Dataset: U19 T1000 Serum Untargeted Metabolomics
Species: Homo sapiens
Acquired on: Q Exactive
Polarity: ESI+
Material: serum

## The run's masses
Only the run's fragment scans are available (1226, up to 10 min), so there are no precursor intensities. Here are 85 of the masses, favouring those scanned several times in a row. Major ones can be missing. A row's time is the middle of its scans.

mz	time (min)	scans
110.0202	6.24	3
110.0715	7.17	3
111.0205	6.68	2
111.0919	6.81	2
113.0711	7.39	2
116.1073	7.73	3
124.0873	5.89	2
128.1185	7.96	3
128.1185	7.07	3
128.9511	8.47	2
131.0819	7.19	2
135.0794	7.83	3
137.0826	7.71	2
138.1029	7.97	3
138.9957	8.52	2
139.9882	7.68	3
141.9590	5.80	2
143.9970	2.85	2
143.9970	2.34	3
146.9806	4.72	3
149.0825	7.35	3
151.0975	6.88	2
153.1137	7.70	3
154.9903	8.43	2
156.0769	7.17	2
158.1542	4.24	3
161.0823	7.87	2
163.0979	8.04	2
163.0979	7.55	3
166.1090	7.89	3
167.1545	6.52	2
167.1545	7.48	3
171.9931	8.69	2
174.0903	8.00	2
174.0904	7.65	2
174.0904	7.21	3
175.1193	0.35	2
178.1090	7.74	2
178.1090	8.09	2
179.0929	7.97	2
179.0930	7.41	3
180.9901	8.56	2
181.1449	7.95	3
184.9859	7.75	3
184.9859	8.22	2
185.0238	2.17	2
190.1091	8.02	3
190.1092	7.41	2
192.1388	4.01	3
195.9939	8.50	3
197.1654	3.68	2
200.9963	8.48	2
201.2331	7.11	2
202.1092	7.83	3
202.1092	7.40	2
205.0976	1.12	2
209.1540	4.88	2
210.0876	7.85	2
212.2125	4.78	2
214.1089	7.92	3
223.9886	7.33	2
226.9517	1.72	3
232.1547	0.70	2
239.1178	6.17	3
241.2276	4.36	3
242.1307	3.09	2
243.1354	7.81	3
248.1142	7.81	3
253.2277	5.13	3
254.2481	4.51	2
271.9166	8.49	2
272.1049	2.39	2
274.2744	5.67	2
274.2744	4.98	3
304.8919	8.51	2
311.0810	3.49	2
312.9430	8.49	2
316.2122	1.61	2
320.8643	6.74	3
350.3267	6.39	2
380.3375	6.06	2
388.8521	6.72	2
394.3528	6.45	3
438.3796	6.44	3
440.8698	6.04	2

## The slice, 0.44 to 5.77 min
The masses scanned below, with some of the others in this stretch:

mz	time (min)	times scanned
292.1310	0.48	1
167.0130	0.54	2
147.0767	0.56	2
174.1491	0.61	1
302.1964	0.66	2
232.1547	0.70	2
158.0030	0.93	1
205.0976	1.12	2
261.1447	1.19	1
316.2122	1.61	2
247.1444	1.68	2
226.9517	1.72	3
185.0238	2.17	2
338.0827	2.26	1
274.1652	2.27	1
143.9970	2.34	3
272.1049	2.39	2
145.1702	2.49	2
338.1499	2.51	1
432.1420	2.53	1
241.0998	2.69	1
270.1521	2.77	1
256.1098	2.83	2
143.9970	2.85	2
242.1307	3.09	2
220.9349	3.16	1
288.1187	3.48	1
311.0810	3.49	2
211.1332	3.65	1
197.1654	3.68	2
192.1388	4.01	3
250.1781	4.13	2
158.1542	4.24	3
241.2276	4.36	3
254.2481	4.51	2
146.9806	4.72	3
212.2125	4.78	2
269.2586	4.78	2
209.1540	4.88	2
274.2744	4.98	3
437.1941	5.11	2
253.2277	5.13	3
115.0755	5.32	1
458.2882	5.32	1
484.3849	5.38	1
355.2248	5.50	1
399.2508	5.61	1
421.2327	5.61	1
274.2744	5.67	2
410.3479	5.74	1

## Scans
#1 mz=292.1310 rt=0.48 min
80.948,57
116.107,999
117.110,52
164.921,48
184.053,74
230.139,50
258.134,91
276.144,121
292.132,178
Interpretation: Small ions: 116.107 C6H14NO+. Formula candidates: C12H23NO5P+ 0.21.

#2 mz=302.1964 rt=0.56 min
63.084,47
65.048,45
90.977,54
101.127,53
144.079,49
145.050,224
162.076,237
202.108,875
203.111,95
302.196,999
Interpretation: [M+H]+ of C15H27NO5, probably CC1(C)CC(O)CC(C)(C)N1CCOC(=O)CCC(=O)O.
Candidates for C15H27NO5 [M+H]+, with the chance of each: CC1(C)CC(O)CC(C)(C)N1CCOC(=O)CCC(=O)O 0.71; none of these 0.29
Assigned peaks: 302.196 = precursor; 202.108 = C9H16NO4+; 162.076 = C6H12NO4+; 145.050 = C6H9O4+ from *CCOC(=O)CCC(=O)O

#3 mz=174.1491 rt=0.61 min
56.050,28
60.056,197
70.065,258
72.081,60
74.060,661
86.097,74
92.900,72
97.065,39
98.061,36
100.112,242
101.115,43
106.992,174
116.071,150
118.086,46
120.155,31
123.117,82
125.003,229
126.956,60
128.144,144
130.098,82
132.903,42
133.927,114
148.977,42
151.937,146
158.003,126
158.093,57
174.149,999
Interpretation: C9H20NO2+; most likely C9H19NO2 as [M+H]+. No structure assigned.
Assigned peaks: 174.149 = precursor; 128.144 = C8H18N+; 118.086 = C5H12NO2+; 116.071 = C5H10NO2+; 100.112 = C6H14N+; 97.065 = C6H9O+; 86.097 = C5H12N+; 74.060 = C3H8NO+; 72.081 = C4H10N+; 70.065 = C4H8N+; 56.050 = C3H6N+

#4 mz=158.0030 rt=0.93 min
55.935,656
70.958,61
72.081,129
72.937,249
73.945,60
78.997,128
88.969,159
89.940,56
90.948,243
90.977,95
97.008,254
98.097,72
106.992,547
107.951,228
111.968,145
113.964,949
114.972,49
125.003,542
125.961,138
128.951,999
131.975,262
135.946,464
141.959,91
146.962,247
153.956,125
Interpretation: Likely inorganic or metal-containing ion.

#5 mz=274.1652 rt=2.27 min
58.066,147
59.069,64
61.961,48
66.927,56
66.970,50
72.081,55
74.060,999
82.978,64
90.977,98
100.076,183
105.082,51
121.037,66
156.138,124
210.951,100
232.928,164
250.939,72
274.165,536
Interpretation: Formula candidates: C13H24NO5+ 0.56. Top candidate: [M+H]+ of C13H23NO5. Assuming C13H24NO5+: peaks explained: 156.138 C9H18NO+, 100.076 C5H10NO+, 74.060 C3H8NO+, 72.081 C4H10N+, 58.066 C3H8N+.

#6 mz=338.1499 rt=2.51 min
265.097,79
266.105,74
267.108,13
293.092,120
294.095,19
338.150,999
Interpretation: [M+H]+ of C19H19N3O3, probably Zolpidem carboxylic acid, Cc1ccc2nc(-c3ccc(C(=O)O)cc3)c(CC(=O)N(C)C)n2c1.
Candidates for C19H19N3O3 [M+H]+, with the chance of each: Zolpidem carboxylic acid, Cc1ccc2nc(-c3ccc(C(=O)O)cc3)c(CC(=O)N(C)C)n2c1 0.86; Cc1ccc(-c2nc3ccc(C(=O)O)cn3c2CC(=O)N(C)C)cc1 0.09; none of these 0.05
Assigned peaks: 338.150 = precursor; 293.092 = C17H13N2O3+; 266.105 = C16H14N2O2+•; 265.097 = C16H13N2O2+ from *Cc1c(-c2ccc(C(=O)O)cc2)nc2ccc(C)cn12

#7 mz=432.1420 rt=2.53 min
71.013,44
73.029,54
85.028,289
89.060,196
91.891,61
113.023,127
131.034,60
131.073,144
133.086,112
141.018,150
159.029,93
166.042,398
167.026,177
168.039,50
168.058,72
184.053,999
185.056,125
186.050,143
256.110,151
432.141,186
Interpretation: C19H27ClNO8+; most likely C19H26ClNO8 as [M+H]+. No structure assigned. Class: Organooxygen compounds.
Candidates for C19H26ClNO8 [M+H]+, with the chance of each: CC(NC(C)(C)COC1OC(C(=O)O)C(O)C(O)C1O)C(=O)c1cccc(Cl)c1 (in silico) 0.16; CC1NC(C)(C)COC1(OC1OC(C(=O)O)C(O)C(O)C1O)c1cccc(Cl)c1 0.16; none of these 0.68
Assigned peaks: 432.141 = precursor; 256.110 = C13H19ClNO2+; 184.053 = C9H11ClNO+; 168.058 = C9H11ClN+; 167.026 = C9H8ClO+; 166.042 = C9H9ClN+; 159.029 = C6H7O5+; 141.018 = C6H5O4+; 133.086 = C6H13O3+; 131.073 = C9H9N+•; 131.034 = C5H7O4+; 113.023 = C5H5O3+; 89.060 = C4H9O2+; 85.028 = C4H5O2+; 73.029 = C3H5O2+; 71.013 = C3H3O2+

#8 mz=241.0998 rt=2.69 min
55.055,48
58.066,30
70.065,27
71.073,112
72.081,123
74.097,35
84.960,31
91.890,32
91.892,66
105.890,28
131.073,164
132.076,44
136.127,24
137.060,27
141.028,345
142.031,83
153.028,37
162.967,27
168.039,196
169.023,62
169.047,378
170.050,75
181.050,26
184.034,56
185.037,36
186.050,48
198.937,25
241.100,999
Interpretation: Small ions: 74.097 C4H12N+, 72.081 C4H10N+, 70.065 C4H8N+, 58.066 C3H8N+, 55.055 C4H7+.

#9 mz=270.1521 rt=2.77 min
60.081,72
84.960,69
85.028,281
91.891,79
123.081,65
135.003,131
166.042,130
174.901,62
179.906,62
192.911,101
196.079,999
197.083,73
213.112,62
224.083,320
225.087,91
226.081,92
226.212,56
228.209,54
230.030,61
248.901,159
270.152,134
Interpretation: C14H24NO2S+; most likely C14H23NO2S as [M+H]+. No structure assigned. A better scan would help confirm this.
Candidates for C14H23NO2S [M+H]+, with the chance of each: CSc1cc(C(O)C(C)NC(C)(C)C)ccc1O (in silico) 0.12; none of these 0.88
Assigned peaks: 270.152 = precursor; 196.079 = C10H14NOS+; 123.081 = C8H11O+; 85.028 = C4H5O2+; 60.081 = C3H10N+

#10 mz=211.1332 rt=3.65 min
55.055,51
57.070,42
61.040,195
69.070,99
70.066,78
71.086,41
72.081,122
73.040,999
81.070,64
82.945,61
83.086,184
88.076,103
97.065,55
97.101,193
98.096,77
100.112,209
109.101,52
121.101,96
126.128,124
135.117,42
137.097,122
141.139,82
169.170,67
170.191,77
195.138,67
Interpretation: The ion is C12H19O3+. A better scan would help confirm this. Some main peaks are unassigned, so the spectrum may be mixed.

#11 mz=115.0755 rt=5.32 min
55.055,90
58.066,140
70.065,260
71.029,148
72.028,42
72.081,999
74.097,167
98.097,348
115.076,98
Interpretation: Small ions: 70.065 C4H8N+, 58.066 C3H8N+, 55.055 C4H7+. Commonly read as 70.065 (proline immonium), though other structures fit.

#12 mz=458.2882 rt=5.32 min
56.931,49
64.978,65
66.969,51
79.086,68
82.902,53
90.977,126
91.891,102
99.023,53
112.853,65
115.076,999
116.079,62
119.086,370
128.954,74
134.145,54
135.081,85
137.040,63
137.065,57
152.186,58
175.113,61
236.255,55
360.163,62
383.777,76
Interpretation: Small ions: 135.081 C9H11O+, 119.086 C9H11+, 115.076 C6H11O2+. Formula candidates: C20H45NO8P+ 0.29.

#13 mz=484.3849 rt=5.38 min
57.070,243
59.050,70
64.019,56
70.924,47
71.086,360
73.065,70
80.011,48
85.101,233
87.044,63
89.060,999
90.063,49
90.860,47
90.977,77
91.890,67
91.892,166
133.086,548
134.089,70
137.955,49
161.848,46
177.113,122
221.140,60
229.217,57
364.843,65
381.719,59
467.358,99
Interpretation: [M+NH4]+ of C24H50O8; a weak lead is CCCCCCCCCCOCCOCCOCCOCCOCCOCCOCCO or something close to it. Class: Organooxygen compounds.
Assigned peaks: 467.358 = C24H51O8+; 229.217 = C14H29O2+; 221.140 = C10H21O5+; 177.113 = C8H17O4+; 133.086 = C6H13O3+; 89.060 = C4H9O2+; 87.044 = C4H7O2+; 85.101 = C6H13+; 73.065 = C4H9O+; 71.086 = C5H11+; 59.050 = C3H7O+; 57.070 = C4H9+

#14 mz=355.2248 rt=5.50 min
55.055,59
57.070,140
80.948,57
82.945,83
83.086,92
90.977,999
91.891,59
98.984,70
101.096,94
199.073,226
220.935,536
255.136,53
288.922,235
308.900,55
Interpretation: Tentative composition C16H36O6P+. A better scan would help confirm this. Some main peaks are unassigned, so the spectrum may be mixed.

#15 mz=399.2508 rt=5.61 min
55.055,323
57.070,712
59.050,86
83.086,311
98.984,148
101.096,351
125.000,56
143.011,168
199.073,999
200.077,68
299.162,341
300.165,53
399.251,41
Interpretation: Best structure, with high confidence: Tri(butoxyethyl)phosphate, CCCCOCCOP(=O)(OCCOCCCC)OCCOCCCC (C18H39O7P, [M+H]+). Class: Organic phosphoric acids and derivatives.
Candidates for C18H39O7P [M+H]+, with the chance of each: Tri(butoxyethyl)phosphate, CCCCOCCOP(=O)(OCCOCCCC)OCCOCCCC 0.97; none of these 0.03
Assigned peaks: 399.251 = precursor; 299.162 = C12H28O6P+ from *OP(=O)(OCCOCCCC)OCCOCCCC; 199.073 = C6H16O5P+; 143.011 = C2H8O5P+; 125.000 = C2H6O4P+; 101.096 = C6H13O+ from *CCOCCCC; 98.984 = H4O4P+; 83.086 = C6H11+; 59.050 = C3H7O+; 57.070 = C4H9+ from *CCCC; 55.055 = C4H7+

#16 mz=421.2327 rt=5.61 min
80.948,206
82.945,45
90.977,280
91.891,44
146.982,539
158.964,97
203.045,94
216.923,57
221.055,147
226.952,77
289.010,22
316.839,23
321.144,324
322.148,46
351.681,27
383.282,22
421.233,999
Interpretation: Appears at about the same time as scan 15, and together they fit one molecule, C18H39O7P, as [M+H]+ there and [M+Na]+ here. [M+Na]+ of C18H39O7P, probably Tri(butoxyethyl)phosphate, CCCCOCCOP(=O)(OCCOCCCC)OCCOCCCC. Class: Organic phosphoric acids and derivatives.
Candidates for C18H39O7P [M+Na]+, with the chance of each: Tri(butoxyethyl)phosphate, CCCCOCCOP(=O)(OCCOCCCC)OCCOCCCC 0.86; none of these 0.14
Assigned peaks: 421.233 = precursor; 321.144 = C12H27NaO6P+; 221.055 = C6H15NaO5P+; 203.045 = C6H13NaO4P+; 146.982 = C2H5NaO4P+

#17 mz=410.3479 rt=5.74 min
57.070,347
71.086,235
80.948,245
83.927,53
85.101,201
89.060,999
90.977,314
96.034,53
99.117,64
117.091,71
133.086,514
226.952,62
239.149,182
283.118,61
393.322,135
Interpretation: [M+NH4]+ of C21H44O6; a weak lead is 2-[2-[2-[2-(2-undecoxyethoxy)ethoxy]ethoxy]ethoxy]ethanol, CCCCCCCCCCCOCCOCCOCCOCCOCCO or something close to it. Class: Organooxygen compounds.
Assigned peaks: 393.322 = C21H45O6+; 239.149 = C10H23O6+; 117.091 = C6H13O2+; 99.117 = C7H15+; 85.101 = C6H13+; 71.086 = C5H11+; 57.070 = C4H9+

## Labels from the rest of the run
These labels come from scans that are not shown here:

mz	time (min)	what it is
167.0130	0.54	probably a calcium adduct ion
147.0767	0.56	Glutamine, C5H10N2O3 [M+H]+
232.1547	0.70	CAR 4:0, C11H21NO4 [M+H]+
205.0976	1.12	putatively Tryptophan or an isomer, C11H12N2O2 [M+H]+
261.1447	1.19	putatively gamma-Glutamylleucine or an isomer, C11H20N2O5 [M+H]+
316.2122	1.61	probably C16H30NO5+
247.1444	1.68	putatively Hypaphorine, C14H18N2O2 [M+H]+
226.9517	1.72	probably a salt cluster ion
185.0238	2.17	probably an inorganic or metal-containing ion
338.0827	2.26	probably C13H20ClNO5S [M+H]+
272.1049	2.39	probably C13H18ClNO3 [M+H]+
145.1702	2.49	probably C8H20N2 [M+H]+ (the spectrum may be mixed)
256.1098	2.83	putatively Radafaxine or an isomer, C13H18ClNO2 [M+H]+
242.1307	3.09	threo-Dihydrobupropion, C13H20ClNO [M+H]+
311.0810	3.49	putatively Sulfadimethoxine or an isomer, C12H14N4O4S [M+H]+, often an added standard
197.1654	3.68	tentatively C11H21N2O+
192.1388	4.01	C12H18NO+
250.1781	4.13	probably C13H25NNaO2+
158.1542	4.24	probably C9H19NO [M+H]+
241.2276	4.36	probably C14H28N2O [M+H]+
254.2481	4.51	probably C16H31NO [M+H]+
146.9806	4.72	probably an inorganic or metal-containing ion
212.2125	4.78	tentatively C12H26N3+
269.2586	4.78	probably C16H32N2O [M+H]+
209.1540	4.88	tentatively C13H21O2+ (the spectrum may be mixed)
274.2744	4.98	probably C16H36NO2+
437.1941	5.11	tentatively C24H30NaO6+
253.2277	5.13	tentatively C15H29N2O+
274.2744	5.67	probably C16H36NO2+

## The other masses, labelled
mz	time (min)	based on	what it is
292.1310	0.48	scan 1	unknown
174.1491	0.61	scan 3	probably C9H19NO2 [M+H]+
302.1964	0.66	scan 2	likely CC1(C)CC(O)CC(C)(C)N1CCOC(=O)CCC(=O)O, C15H27NO5 [M+H]+, usually a lab contaminant
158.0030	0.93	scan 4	probably an inorganic or metal-containing ion
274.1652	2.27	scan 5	unknown
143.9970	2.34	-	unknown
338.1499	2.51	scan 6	likely Zolpidem carboxylic acid, C19H19N3O3 [M+H]+
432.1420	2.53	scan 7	probably C19H26ClNO8 [M+H]+
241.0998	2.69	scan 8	unknown
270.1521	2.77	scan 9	probably C14H23NO2S [M+H]+
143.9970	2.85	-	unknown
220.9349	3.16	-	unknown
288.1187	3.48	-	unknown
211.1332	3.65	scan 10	probably C12H19O3+ (the spectrum may be mixed)
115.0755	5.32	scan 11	unknown
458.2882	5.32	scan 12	unknown
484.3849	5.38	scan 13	tentatively CCCCCCCCCCOCCOCCOCCOCCOCCOCCOCCO or an isomer, C24H50O8 [M+NH4]+, usually a lab contaminant
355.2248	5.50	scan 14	tentatively C16H36O6P+ (the spectrum may be mixed)
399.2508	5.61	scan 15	Tri(butoxyethyl)phosphate, C18H39O7P [M+H]+, usually a lab contaminant
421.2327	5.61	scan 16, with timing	probably [M+Na]+ of the molecule that gives 399.2508 (Tri(butoxyethyl)phosphate), usually a lab contaminant
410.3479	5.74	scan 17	tentatively 2-[2-[2-[2-(2-undecoxyethoxy)ethoxy]ethoxy]ethoxy]ethanol or an isomer, C21H44O6 [M+NH4]+, usually a lab contaminant

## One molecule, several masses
- At 5.61 min, 2 masses probably come from one molecule, Tri(butoxyethyl)phosphate (C18H39O7P), usually a lab contaminant: 399.2508 [M+H]+ and 421.2327 [M+Na]+.